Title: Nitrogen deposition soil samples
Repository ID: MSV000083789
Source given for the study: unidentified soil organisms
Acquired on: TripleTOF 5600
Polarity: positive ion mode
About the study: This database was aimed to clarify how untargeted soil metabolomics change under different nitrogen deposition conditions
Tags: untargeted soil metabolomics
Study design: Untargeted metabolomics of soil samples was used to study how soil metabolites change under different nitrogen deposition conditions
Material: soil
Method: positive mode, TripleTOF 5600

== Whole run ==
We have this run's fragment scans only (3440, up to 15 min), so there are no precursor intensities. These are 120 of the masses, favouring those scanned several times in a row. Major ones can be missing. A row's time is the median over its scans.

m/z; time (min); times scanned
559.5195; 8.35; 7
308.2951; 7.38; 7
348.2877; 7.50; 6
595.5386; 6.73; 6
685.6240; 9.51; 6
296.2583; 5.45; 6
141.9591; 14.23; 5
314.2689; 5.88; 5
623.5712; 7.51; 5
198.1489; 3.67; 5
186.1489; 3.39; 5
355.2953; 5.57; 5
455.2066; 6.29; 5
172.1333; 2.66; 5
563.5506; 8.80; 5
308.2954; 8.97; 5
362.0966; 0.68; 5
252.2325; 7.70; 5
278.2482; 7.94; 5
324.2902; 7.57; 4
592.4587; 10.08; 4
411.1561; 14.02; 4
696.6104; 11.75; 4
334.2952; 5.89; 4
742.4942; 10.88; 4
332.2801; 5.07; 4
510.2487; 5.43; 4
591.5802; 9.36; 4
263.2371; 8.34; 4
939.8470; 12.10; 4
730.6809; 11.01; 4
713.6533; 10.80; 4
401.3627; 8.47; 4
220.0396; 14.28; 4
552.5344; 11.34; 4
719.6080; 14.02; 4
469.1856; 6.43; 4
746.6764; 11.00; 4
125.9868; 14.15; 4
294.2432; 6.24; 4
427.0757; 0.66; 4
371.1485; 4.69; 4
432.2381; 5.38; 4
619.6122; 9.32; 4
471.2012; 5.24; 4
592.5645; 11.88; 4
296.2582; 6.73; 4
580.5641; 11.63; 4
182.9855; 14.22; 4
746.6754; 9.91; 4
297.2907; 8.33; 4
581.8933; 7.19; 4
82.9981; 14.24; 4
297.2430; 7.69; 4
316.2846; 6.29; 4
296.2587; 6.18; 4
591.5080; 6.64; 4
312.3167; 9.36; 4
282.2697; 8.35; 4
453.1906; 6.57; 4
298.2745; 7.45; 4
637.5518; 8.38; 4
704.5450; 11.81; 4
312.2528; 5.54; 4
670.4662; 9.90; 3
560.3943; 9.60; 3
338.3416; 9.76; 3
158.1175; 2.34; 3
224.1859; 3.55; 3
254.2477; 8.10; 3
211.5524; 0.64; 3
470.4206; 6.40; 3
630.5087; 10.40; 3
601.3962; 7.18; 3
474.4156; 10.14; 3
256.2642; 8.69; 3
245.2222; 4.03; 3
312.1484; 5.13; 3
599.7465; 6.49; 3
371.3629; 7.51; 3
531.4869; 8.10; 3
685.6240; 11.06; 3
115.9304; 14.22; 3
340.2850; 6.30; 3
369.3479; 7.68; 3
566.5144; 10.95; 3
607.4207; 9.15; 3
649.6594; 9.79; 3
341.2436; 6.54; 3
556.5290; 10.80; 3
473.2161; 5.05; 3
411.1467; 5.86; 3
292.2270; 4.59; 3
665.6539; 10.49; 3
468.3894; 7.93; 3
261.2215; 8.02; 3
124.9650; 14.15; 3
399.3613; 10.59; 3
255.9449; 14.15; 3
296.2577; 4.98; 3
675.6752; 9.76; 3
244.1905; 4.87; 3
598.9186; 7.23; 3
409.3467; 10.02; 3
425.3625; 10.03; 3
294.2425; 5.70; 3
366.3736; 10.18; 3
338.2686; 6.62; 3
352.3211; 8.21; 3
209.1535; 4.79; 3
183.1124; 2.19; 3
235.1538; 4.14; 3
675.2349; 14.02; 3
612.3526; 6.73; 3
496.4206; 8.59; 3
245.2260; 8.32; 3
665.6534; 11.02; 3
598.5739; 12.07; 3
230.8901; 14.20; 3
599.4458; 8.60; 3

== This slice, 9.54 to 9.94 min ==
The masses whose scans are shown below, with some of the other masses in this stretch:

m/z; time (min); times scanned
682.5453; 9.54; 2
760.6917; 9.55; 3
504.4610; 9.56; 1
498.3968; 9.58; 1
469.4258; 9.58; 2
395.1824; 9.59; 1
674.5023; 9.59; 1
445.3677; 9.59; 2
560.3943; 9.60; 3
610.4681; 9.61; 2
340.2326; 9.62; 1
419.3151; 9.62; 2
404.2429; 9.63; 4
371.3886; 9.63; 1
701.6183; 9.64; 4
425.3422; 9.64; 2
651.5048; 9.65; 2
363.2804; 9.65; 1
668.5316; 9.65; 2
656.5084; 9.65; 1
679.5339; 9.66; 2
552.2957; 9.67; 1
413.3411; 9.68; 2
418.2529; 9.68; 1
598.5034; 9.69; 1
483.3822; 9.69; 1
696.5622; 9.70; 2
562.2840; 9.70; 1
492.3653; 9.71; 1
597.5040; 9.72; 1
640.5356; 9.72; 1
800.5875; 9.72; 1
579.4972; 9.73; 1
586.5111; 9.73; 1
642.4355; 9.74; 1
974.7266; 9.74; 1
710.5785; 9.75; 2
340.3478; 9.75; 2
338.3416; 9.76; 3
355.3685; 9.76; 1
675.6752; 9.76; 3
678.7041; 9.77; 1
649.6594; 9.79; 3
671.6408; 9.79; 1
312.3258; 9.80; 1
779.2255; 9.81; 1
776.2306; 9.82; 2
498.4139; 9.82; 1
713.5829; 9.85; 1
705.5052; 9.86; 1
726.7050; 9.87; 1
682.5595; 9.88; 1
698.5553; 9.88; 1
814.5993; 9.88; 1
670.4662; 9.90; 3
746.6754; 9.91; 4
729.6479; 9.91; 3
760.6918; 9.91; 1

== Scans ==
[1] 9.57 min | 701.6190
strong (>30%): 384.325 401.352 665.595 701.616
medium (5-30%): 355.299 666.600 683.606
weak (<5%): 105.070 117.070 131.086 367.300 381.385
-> [M+H]+ of C44H80N2O4; a weak lead is CCCCCCC(O)CCCCCCCCCCC(=O)NCc1cccc(CNC(=O)CCCCCCCCCCC(O)CCCCCC)c1 or something close to it. Class: Fatty Acyls.
Fragment ions:
m/z 355.299 C25H39O+
m/z 384.325 C26H42NO+
m/z 401.352 C26H45N2O+
m/z 665.595 C44H77N2O2+ (loss of 2 H2O)
m/z 683.606 C44H79N2O3+ (loss of H2O)
m/z 701.616 C44H81N2O4+ (precursor)

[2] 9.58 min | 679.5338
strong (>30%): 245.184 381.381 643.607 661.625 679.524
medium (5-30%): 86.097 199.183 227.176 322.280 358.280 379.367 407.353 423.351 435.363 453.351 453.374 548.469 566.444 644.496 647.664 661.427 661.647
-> Best ion formula, uncertain: C38H71N4O6+. This scan alone may not settle the call.

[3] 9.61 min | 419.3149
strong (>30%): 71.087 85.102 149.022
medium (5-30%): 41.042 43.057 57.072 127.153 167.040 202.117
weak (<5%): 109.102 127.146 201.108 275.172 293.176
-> C26H42O4, seen as [M+H]+. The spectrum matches Bis(3,5,5-trimethylhexyl) phthalate, CC(CCOC(=O)c1ccccc1C(=O)OCCC(C)CC(C)(C)C)CC(C)(C)C (MSI level 2). The isomer Maxacalcitol (C=C1C(=CC=C2CCCC3(C)C2CCC3C(C)OCCC(C)(C)O)CC(O)CC1O) fits about as well.
Fragment ions:
m/z 71.087 C5H11+
m/z 85.102 C6H13+
m/z 149.022 C8H5O3+

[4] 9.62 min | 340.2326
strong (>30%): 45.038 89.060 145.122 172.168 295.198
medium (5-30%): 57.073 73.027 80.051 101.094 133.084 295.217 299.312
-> Best ion formula, uncertain: C15H34NO7+. The call may need more than this one scan.
Fragment ions:
m/z 89.060 C4H9O2+
m/z 145.122 C8H17O2+ (loss of C7H17NO5)

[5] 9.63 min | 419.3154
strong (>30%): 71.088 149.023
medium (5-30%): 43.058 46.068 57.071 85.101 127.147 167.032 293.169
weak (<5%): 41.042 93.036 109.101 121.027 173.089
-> [M+H]+ of C26H42O4; probably Diisononyl phthalate, CC(C)CCCCCCOC(=O)c1ccccc1C(=O)OCCCCCCC(C)C or a near isomer. Class: Benzene and substituted derivatives.
Fragment ions:
m/z 57.071 C4H9+
m/z 85.101 C6H13+
m/z 127.147 C9H19+
m/z 149.023 C8H5O3+

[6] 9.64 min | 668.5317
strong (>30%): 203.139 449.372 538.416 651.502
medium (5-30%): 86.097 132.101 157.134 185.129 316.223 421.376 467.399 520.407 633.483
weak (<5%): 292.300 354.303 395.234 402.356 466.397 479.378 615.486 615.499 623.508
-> C36H70N5O6+; most likely C36H66N4O6 as [M+NH4]+. No structure assigned. Class: Peptidomimetics.
Fragment ions:
m/z 86.097 C5H12N+
m/z 132.101 C6H14NO2+
m/z 157.134 C8H17N2O+
m/z 185.129 C9H17N2O2+
m/z 203.139 C9H19N2O3+
m/z 316.223 C15H30N3O4+
m/z 467.399 C26H51N4O3+
m/z 615.486 C36H63N4O4+ (loss of 2 H2O + NH3)
m/z 651.502 C36H67N4O6+ (loss of NH3)

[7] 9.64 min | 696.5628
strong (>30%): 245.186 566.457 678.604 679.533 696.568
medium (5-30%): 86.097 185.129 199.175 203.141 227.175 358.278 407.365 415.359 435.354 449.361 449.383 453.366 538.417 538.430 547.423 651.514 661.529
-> C38H74N5O6+; most likely C38H70N4O6 as [M+NH4]+. No structure assigned. This scan alone may not settle the call.
Fragment ions:
m/z 86.097 C5H12N+
m/z 185.129 C9H17N2O2+
m/z 203.141 C9H19N2O3+
m/z 227.175 C12H23N2O2+
m/z 245.186 C12H25N2O3+
m/z 358.278 C23H36NO2+
m/z 407.365 C25H47N2O2+
m/z 415.359 C28H47O2+
m/z 435.354 C21H47N4O5+
m/z 538.417 C30H56N3O5+ (loss of C8H18N2O)
m/z 661.529 C38H69N4O5+ (loss of H2O + NH3)
m/z 679.533 C38H71N4O6+ (loss of NH3)
m/z 696.568 C38H74N5O6+ (precursor)
Structure candidates for C38H70N4O6 [M+NH4]+, most likely first:
CCCCCCCCCCCC1CC(=O)NC(CC(C)C)C(=O)NC(CC(C)C)C(=O)NC(CC(C)C)C(=O)NC(CC(C)C)C(=O)O1 (in silico): 7%
CC(C)CCCCCCCCC1CC(=O)NC(CC(C)C)C(=O)NC(CC(C)C)C(=O)NC(CC(C)C)C(=O)NC(CC(C)C)C(=O)O1 (in silico): 3%
something else: 90%

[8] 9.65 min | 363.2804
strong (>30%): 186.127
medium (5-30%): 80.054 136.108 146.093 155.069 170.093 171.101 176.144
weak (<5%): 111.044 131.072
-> Ranked ion formulas (unconfirmed): C25H35N2+ 0.44. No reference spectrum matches.

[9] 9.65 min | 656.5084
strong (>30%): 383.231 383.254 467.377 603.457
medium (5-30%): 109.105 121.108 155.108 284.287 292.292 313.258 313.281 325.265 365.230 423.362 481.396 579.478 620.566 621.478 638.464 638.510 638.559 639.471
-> Ion formula C37H70NO8+; adduct and structure open. Class: Glycerolipids. This scan alone may not settle the call.
Fragment ions:
m/z 467.377 C28H51O5+ (loss of C9H19NO3)
m/z 579.478 C32H67O8+ (loss of C5H3N)
m/z 603.457 C37H63O6+ (loss of 2 H2O + NH3)
m/z 621.478 C37H65O7+ (loss of H2O + NH3)

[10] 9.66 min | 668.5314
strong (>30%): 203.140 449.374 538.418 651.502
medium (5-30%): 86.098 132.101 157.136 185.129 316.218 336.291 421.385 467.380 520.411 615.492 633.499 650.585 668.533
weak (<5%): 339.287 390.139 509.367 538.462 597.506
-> C36H70N5O6+; most likely C36H66N4O6 as [M+NH4]+. No structure assigned. Class: Peptidomimetics.
Fragment ions:
m/z 86.098 C5H12N+
m/z 132.101 C6H14NO2+
m/z 185.129 C9H17N2O2+
m/z 203.140 C9H19N2O3+
m/z 336.291 C21H38NO2+
m/z 449.374 C27H49N2O3+
m/z 509.367 C27H49N4O5+ (loss of C9H21NO)
m/z 538.418 C30H56N3O5+ (loss of C6H14N2O)
m/z 633.499 C36H65N4O5+ (loss of H2O + NH3)
m/z 651.502 C36H67N4O6+ (loss of NH3)
m/z 668.533 C36H70N5O6+ (precursor)

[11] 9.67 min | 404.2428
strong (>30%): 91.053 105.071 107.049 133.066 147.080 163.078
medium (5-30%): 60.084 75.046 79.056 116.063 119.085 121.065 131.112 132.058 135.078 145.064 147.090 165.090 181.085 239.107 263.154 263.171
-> C23H34NO5+; most likely C23H33NO5 as [M+H]+. No structure assigned.
Fragment ions:
m/z 79.056 C6H7+
m/z 91.053 C7H7+
m/z 105.071 C8H9+
m/z 107.049 C7H7O+
m/z 119.085 C9H11+
m/z 121.065 C8H9O+
m/z 133.066 C9H9O+
m/z 145.064 C10H9O+
m/z 147.080 C10H11O+
m/z 165.090 C10H13O2+
m/z 181.085 C10H13O3+

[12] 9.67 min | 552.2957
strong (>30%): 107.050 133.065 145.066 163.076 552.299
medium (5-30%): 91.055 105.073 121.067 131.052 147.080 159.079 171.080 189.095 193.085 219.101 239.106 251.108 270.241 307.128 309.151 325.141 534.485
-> Best ion formula, uncertain: C32H42NO7+.
Fragment ions:
m/z 91.055 C7H7+
m/z 107.050 C7H7O+
m/z 133.065 C9H9O+
m/z 145.066 C10H9O+
m/z 147.080 C10H11O+
m/z 163.076 C10H11O2+
m/z 171.080 C12H11O+
m/z 193.085 C11H13O3+
m/z 219.101 C13H15O3+
m/z 239.106 C16H15O2+
m/z 251.108 C17H15O2+
m/z 270.241 C16H32NO2+
m/z 309.151 C20H21O3+
m/z 325.141 C20H21O4+
m/z 552.299 C32H42NO7+ (precursor)

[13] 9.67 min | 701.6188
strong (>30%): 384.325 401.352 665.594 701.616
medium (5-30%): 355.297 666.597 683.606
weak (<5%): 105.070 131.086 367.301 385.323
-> [M+H]+ of C44H80N2O4; a weak lead is CCCCCCC(O)CCCCCCCCCCC(=O)NCc1cccc(CNC(=O)CCCCCCCCCCC(O)CCCCCC)c1 or something close to it. Class: Fatty Acyls.
Fragment ions:
m/z 384.325 C26H42NO+
m/z 401.352 C26H45N2O+
m/z 665.594 C44H77N2O2+ (loss of 2 H2O)
m/z 683.606 C44H79N2O3+ (loss of H2O)
m/z 701.616 C44H81N2O4+ (precursor)

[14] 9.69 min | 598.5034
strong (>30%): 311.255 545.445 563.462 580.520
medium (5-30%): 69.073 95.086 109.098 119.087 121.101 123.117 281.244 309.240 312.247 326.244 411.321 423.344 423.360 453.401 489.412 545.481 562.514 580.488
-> C35H68NO6+; most likely C35H64O6 as [M+NH4]+. No structure assigned.

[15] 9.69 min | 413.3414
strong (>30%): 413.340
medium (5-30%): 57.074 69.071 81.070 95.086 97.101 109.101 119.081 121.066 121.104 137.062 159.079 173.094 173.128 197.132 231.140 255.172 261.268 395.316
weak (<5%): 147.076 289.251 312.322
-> Best ion formula, uncertain: C28H45O2+.

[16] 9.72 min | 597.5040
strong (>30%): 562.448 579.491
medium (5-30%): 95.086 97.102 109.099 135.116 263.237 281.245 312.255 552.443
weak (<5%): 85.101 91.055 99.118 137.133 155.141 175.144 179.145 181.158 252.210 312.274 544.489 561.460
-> Best ion formula, uncertain: C36H69O6+. Another ion of the same compound would help confirm this.

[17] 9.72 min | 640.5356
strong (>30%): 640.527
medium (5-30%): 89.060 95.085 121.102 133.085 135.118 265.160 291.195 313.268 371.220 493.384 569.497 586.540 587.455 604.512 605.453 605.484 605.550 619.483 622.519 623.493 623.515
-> Mass differences fit 2 H2O to 604.512. By mass alone: 135.118 C10H15+, 121.102 C9H13+, 89.060 C4H9O2+. Formula: undetermined. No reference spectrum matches.

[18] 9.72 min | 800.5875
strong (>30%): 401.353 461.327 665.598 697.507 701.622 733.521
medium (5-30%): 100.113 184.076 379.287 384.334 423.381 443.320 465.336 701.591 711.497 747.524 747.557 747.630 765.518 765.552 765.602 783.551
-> Mass differences fit H2O + NH3 to 765.552. By mass alone: 100.113 C6H14N+. Formula: undetermined. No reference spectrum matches.

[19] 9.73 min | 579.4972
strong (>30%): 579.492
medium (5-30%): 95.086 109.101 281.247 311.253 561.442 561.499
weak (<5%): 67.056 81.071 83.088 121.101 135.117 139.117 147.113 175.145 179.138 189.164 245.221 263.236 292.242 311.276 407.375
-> By mass alone: 135.117 C10H15+, 109.101 C8H13+, 95.086 C7H11+, 81.071 C6H9+. Formula: undetermined. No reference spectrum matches.

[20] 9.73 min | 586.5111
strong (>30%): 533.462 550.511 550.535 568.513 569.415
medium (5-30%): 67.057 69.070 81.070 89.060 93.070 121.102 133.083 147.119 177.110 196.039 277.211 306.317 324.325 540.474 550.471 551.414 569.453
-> Mass differences fit HCl to 550.535. By mass alone: 121.102 C9H13+, 93.070 C7H9+, 89.060 C4H9O2+, 69.070 C5H9+. Formula: undetermined. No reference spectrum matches.

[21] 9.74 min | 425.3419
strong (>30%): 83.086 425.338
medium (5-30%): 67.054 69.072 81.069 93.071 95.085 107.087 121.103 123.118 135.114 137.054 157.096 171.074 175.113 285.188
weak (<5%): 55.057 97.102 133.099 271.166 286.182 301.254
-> Tentatively stigmasta-4,22-diene-3,6-dione, CCC(C=CC(C)C1CCC2C3CC(=O)C4=CC(=O)CCC4(C)C3CCC12C)C(C)C (C29H44O2, [M+H]+). Class: Steroids and steroid derivatives.
Fragment ions:
m/z 67.054 C5H7+
m/z 81.069 C6H9+
m/z 83.086 C6H11+
m/z 93.071 C7H9+
m/z 95.085 C7H11+
m/z 97.102 C7H13+
m/z 107.087 C8H11+
m/z 123.118 C9H15+
m/z 175.113 C12H15O+
m/z 285.188 C19H25O2+ (loss of C10H20)
m/z 301.254 C21H33O+ (loss of C8H12O)
m/z 425.338 C29H45O2+ (precursor)
Structure candidates for C29H44O2 [M+H]+, most likely first:
stigmasta-4,22-diene-3,6-dione, CCC(C=CC(C)C1CCC2C3CC(=O)C4=CC(=O)CCC4(C)C3CCC12C)C(C)C: 70%
something else: 30%

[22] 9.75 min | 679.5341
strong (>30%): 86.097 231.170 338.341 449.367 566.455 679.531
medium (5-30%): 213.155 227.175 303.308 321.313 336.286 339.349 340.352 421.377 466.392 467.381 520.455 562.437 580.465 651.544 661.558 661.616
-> Elutes with scan 7, and the two masses fit one molecule, C38H70N4O6, as [M+NH4]+ there and [M+H]+ here. So this ion is probably C38H71N4O6+.
Fragment ions:
m/z 86.097 C5H12N+
m/z 227.175 C12H23N2O2+
m/z 231.170 C11H23N2O3+
m/z 321.313 C22H41O+
m/z 336.286 C16H38N3O4+
m/z 338.341 C22H44NO+
m/z 339.349 C20H43N4+
m/z 449.367 C22H49N4O5+
m/z 466.392 C28H52NO4+
m/z 562.437 C36H56N3O2+
m/z 580.465 C33H62N3O5+ (loss of C5H9NO)
m/z 651.544 C37H71N4O5+ (loss of CO)
m/z 679.531 C38H71N4O6+ (precursor)

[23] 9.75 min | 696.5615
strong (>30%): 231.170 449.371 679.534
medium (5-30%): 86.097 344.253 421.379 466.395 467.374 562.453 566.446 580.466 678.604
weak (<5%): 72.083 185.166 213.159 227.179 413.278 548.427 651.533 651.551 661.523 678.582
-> C38H74N5O6+; most likely C38H70N4O6 as [M+NH4]+. No structure assigned.
Fragment ions:
m/z 86.097 C5H12N+
m/z 227.179 C17H23+
m/z 231.170 C11H23N2O3+
m/z 344.253 C17H34N3O4+
m/z 466.395 C22H52N5O5+
m/z 467.374 C28H51O5+
m/z 548.427 C33H58NO5+ (loss of C5H16N4O)
m/z 562.453 C28H60N5O6+ (loss of C10H14)
m/z 566.446 C33H60NO6+ (loss of C5H14N4)
m/z 580.466 C33H62N3O5+ (loss of C5H12N2O)
m/z 679.534 C38H71N4O6+ (loss of NH3)

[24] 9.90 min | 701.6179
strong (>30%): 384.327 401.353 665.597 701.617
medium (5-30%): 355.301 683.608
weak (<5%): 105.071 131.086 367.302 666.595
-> [M+H]+ of C44H80N2O4; a weak lead is CCCCCCC(O)CCCCCCCCCCC(=O)NCc1cccc(CNC(=O)CCCCCCCCCCC(O)CCCCCC)c1 or something close to it. Class: Fatty Acyls.
Fragment ions:
m/z 355.301 C25H39O+
m/z 384.327 C26H42NO+
m/z 401.353 C26H45N2O+
m/z 665.597 C44H77N2O2+ (loss of 2 H2O)
m/z 683.608 C44H79N2O3+ (loss of H2O)
m/z 701.617 C44H81N2O4+ (precursor)

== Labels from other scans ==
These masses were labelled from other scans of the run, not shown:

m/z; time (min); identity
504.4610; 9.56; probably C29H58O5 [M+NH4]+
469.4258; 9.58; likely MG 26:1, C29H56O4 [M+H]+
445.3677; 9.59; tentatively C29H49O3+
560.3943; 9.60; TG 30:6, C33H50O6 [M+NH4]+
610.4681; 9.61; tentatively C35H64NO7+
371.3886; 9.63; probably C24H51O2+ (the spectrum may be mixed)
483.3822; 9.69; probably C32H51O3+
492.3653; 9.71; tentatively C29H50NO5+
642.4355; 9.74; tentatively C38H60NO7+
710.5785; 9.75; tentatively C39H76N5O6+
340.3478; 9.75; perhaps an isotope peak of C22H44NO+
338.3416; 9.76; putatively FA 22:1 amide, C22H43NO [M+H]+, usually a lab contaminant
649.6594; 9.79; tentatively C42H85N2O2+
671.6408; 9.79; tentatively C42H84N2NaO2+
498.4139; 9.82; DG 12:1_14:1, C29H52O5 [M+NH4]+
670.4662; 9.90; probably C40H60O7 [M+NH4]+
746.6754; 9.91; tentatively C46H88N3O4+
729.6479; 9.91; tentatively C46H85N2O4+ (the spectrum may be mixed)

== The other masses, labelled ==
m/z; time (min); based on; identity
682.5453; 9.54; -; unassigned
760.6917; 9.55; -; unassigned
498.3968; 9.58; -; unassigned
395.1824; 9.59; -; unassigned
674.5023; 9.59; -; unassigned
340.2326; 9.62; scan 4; tentatively C15H34NO7+
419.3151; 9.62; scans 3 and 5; putatively Bis(3,5,5-trimethylhexyl) phthalate or an isomer, C26H42O4 [M+H]+, usually a lab contaminant
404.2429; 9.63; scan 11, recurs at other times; probably C23H33NO5 [M+H]+ (perhaps background, or a peak's tail)
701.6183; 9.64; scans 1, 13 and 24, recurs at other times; tentatively CCCCCCC(O)CCCCCCCCCCC(=O)NCc1cccc(CNC(=O)CCCCCCCCCCC(O)CCCCCC)c1 or an isomer, C44H80N2O4 [M+H]+, usually a lab contaminant (perhaps background, or a peak's tail)
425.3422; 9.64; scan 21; tentatively stigmasta-4,22-diene-3,6-dione, C29H44O2 [M+H]+
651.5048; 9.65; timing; probably [M+H]+ of the molecule that gives 668.5316 (C36H66N4O6)
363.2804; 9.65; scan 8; unassigned
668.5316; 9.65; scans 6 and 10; probably C36H66N4O6 [M+NH4]+
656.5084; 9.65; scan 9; probably C37H70NO8+
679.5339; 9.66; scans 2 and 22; probably C38H70N4O6 [M+H]+
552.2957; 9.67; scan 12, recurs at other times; tentatively C32H42NO7+ (perhaps background, or a peak's tail)
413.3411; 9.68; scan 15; tentatively C28H45O2+
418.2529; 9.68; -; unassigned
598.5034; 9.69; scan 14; probably C35H64O6 [M+NH4]+
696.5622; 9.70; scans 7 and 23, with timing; probably [M+NH4]+ of the molecule that gives 679.5339 (C38H70N4O6)
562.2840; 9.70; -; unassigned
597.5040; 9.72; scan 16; tentatively C36H69O6+
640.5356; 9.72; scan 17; unassigned
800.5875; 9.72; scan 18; unassigned
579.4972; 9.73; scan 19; unassigned
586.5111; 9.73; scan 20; unassigned
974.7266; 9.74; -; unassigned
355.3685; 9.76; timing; probably [M+NH4]+ of the molecule that gives 338.3416 (putatively FA 22:1 amide), usually a lab contaminant
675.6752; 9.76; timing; probably [2M+H]+ of the molecule that gives 338.3416 (putatively FA 22:1 amide), usually a lab contaminant
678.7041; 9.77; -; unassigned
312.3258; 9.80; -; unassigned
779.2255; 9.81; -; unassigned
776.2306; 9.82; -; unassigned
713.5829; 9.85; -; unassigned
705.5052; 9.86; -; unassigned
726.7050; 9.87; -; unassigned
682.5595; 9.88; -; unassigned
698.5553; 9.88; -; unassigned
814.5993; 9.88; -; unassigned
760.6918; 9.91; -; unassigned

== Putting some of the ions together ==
- At 9.65 min, 2 masses probably come from one molecule, C36H66N4O6: 668.5316 [M+NH4]+ and 651.5048 [M+H]+.
- At 9.66 min, 2 masses probably come from one molecule, C38H70N4O6: 679.5339 [M+H]+ and 696.5622 [M+NH4]+.
- At 9.76 min, 3 masses probably come from one molecule, putatively FA 22:1 amide (C22H43NO), usually a lab contaminant: 338.3416 [M+H]+, 355.3685 [M+NH4]+ and 675.6752 [2M+H]+.